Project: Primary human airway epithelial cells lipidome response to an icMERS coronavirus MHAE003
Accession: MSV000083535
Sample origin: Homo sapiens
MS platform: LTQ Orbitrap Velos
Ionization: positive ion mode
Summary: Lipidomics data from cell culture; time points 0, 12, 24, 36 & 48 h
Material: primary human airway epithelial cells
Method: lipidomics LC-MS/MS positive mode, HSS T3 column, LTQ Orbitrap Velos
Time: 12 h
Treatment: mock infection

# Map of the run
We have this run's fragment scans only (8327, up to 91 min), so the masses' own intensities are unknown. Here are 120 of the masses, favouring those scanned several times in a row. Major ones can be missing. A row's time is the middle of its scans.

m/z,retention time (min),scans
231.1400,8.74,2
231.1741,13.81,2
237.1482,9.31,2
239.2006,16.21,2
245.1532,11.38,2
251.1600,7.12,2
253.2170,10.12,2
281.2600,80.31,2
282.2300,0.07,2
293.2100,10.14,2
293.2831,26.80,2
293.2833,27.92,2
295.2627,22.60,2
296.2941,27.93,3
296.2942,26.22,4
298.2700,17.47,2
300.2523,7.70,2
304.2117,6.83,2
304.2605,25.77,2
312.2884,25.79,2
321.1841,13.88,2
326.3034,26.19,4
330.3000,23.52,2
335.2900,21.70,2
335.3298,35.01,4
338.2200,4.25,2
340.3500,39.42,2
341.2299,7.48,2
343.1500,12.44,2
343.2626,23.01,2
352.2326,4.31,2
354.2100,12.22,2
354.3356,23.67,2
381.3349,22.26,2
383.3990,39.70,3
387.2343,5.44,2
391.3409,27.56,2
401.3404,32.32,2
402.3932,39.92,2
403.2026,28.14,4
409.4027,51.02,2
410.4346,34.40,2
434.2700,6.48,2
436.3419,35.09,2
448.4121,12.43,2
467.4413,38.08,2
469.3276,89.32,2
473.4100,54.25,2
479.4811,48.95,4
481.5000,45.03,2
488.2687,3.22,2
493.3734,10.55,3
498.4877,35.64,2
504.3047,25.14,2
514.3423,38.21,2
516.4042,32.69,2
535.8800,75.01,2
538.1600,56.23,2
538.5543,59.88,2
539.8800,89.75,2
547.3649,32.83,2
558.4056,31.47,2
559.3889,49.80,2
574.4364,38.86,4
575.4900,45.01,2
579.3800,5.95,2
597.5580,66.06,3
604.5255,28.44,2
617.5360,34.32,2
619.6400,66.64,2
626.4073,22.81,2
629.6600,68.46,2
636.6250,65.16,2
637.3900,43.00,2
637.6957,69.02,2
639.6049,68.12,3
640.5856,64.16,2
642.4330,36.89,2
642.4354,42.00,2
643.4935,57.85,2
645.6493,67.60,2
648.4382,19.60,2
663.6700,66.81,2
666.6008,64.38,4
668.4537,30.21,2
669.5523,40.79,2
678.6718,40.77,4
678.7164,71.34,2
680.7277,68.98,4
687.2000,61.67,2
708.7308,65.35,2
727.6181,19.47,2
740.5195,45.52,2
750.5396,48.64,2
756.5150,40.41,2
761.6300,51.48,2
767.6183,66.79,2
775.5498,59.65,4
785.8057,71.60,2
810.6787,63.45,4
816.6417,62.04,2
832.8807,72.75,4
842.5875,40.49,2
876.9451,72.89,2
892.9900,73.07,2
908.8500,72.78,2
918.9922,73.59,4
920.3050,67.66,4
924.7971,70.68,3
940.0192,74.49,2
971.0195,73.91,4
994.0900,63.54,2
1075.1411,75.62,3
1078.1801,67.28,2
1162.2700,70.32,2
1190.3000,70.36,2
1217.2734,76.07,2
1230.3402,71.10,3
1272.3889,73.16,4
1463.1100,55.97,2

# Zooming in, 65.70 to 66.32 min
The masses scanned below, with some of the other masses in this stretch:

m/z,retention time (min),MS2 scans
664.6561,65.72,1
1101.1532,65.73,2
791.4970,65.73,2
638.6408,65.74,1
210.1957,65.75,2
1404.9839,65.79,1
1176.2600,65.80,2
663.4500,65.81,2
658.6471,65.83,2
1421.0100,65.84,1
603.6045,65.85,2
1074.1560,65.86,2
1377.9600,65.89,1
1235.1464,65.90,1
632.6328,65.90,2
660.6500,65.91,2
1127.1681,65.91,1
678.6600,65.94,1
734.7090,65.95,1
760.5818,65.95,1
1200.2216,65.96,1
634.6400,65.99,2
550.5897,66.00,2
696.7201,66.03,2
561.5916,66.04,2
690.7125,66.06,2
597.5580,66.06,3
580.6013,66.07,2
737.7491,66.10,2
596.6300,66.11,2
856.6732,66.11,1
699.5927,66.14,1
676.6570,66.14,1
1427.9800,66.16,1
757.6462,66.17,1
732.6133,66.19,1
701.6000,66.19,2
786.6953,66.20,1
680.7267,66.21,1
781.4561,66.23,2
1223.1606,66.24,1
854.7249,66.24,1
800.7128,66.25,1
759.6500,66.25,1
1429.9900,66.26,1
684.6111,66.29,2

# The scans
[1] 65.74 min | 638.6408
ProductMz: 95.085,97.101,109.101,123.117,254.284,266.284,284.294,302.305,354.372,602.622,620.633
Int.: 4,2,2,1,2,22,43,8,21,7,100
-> Probably Cer 41:0;O2, C41H83NO3, as [M+H]+.
Peak formulas, by exact mass:
  266.284 = C18H36N+
  284.294 = C18H38NO+
  302.305 = C18H40NO2+
  354.372 = C23H48NO+
  602.622 = C41H80NO+
  620.633 = C41H82NO2+

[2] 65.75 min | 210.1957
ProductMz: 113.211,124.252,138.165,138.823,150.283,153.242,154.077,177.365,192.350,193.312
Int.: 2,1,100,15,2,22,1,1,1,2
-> Composition C12H24N3+; not identified further. This scan alone may not settle the call. Much of the strong signal is not assigned to this ion.

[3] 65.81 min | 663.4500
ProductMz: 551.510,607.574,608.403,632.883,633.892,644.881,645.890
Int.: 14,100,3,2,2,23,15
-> Composition C42H64O4P+; not identified further. This scan alone may not settle the call. Much of the strong signal is not assigned to this ion.

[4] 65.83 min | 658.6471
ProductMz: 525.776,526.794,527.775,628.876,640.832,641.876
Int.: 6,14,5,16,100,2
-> Composition C44H84NO2+; not identified further. This scan alone may not settle the call. Much of the strong signal is not assigned to this ion.

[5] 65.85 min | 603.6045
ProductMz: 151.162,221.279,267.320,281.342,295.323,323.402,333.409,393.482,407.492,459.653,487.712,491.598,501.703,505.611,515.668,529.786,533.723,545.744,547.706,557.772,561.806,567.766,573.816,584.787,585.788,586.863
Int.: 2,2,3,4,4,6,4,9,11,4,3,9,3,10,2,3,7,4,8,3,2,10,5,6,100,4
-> Likely inorganic or metal-containing ion.

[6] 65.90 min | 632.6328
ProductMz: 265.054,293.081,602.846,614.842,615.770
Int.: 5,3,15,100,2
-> Likely inorganic or metal-containing ion.

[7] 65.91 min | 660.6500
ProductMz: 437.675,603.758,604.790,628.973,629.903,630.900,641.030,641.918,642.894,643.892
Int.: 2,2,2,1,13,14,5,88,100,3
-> Likely inorganic or metal-containing ion.

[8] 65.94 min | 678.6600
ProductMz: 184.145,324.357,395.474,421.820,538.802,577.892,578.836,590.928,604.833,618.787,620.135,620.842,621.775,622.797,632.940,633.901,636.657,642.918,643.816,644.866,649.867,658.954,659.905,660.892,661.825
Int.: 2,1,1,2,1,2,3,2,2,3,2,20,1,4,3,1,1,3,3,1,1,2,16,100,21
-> Likely inorganic or metal-containing ion.

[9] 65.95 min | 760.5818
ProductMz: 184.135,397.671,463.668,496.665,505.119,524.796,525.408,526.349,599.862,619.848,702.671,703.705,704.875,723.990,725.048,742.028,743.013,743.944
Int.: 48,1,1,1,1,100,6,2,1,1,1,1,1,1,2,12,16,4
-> Ion formula probably C42H83NO8P+. Much of the strong signal is not assigned to this ion.

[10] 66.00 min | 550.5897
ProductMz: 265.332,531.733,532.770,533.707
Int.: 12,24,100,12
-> Composition C37H76NO+; not identified further. This scan alone may not settle the call.

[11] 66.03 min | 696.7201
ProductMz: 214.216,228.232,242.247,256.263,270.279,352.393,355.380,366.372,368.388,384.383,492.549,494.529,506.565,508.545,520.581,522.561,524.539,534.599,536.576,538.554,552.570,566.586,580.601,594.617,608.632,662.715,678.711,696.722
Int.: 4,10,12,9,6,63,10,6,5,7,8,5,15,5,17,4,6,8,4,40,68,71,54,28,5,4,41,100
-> Likely inorganic or metal-containing ion.

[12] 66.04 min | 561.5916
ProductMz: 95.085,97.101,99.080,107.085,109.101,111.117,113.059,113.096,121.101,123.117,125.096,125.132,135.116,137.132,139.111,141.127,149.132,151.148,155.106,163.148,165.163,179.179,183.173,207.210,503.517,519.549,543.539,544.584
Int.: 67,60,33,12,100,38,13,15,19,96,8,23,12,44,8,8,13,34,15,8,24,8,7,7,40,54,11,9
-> Candidate ion formulas, none certain: C39H77O+, score 0.12. Small ions: 165.163 C12H21+, 163.148 C12H19+, 151.148 C11H19+, 149.132 C11H17+, 137.132 C10H17+, 135.116 C10H15+, 125.132 C9H17+, 123.117 C9H15+, 121.101 C9H13+, 111.117 C8H15+, 109.101 C8H13+, 107.085 C8H11+, 97.101 C7H13+, 95.085 C7H11+.

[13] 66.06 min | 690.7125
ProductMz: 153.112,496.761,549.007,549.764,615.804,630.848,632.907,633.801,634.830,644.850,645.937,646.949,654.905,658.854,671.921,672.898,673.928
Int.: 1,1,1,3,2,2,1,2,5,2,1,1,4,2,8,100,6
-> Likely inorganic or metal-containing ion.

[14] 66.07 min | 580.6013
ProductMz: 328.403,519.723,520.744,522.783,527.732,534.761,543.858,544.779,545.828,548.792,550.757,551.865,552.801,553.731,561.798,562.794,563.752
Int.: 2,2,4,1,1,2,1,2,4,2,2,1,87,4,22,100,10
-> Composition C38H78NO2+; not identified further. This scan alone may not settle the call.

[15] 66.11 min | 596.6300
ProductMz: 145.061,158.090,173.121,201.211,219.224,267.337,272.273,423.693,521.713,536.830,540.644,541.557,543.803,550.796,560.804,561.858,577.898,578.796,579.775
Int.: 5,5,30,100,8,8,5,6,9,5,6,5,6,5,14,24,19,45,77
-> Likely inorganic or metal-containing ion.

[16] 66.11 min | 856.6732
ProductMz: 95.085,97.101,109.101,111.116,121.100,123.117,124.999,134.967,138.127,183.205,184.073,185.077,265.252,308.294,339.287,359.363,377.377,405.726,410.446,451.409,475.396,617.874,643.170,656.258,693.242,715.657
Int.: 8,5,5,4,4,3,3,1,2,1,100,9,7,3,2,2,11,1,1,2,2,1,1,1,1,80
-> Composition C49H95NO8P+; not identified further. Likely class: Glycerophospholipids.
Peak formulas, by exact mass:
  95.085 = C7H11+
  97.101 = C7H13+
  109.101 = C8H13+
  184.073 = C5H15NO4P+
  265.252 = C18H33O+
  377.377 = C26H49O+
  715.657 = C47H87O4+

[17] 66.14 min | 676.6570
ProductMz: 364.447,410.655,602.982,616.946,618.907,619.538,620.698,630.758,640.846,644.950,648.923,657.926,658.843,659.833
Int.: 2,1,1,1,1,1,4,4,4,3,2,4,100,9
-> Likely inorganic or metal-containing ion.

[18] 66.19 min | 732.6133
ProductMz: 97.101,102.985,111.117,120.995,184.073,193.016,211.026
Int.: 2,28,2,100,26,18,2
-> Ion formula probably C42H86NO6S+.
Candidates for C42H82O6S [M+NH4]+, with the chance of each:
  octadecyl 3-(3-octadecoxy-3-oxopropyl)sulfonylpropanoate, CCCCCCCCCCCCCCCCCCOC(=O)CCS(=O)(=O)CCC(=O)OCCCCCCCCCCCCCCCCCC, p=0.24
  not listed, p=0.76
Peak formulas, by exact mass:
  102.985 = C3H3O2S+
  120.995 = C3H5O3S+
  193.016 = C6H9O5S+

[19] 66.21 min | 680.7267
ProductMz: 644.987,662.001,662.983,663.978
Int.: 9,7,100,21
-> Likely inorganic or metal-containing ion. This scan alone may not settle the call.

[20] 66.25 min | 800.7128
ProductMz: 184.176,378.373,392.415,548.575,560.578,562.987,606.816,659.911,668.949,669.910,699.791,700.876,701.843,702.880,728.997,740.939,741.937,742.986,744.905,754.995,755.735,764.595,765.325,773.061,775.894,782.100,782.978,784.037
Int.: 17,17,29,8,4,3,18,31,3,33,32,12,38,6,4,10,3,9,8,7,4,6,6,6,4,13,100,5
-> Ion formula probably C51H94NO5+. This scan alone may not settle the call. Much of the strong signal is not assigned to this ion.

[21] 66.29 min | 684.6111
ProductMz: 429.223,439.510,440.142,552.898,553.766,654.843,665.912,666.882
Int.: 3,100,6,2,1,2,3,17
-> Ion formula probably C41H82NO6+.

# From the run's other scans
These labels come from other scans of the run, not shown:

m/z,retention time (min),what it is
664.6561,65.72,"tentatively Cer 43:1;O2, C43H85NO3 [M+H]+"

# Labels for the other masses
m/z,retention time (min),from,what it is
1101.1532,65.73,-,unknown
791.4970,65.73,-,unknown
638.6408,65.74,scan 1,"likely Cer 41:0;O2, C41H83NO3 [M+H]+"
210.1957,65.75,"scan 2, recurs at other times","probably C12H24N3+ (the spectrum may be mixed) (perhaps background, or a peak's tail)"
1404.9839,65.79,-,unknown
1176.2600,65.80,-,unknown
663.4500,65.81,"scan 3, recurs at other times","probably C42H64O4P+ (the spectrum may be mixed) (perhaps background, or a peak's tail)"
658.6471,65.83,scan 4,probably C44H84NO2+ (the spectrum may be mixed)
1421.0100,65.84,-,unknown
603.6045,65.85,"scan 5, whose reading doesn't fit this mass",unknown
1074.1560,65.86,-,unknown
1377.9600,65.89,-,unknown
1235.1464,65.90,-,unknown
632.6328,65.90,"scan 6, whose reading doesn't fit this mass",unknown
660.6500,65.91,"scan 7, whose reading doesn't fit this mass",unknown
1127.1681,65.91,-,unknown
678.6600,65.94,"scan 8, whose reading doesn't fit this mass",unknown
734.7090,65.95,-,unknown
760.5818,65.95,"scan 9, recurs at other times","tentatively C42H83NO8P+ (the spectrum may be mixed) (perhaps background, or a peak's tail)"
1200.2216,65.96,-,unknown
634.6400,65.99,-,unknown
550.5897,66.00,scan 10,probably C37H76NO+
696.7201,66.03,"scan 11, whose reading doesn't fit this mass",unknown
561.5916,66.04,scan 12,unknown
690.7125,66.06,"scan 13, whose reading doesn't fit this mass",unknown
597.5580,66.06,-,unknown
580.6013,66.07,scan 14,probably C38H78NO2+
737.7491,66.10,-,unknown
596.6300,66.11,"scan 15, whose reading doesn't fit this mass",unknown
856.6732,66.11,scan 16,C49H95NO8P+
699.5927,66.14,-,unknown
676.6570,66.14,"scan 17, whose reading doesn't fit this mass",unknown
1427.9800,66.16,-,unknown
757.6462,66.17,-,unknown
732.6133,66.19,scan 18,tentatively C42H86NO6S+
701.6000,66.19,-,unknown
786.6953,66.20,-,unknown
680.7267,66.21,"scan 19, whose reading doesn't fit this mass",unknown
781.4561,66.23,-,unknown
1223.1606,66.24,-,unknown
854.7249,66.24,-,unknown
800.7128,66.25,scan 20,tentatively C51H94NO5+ (the spectrum may be mixed)
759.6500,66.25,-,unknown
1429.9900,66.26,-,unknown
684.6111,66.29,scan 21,tentatively C41H82NO6+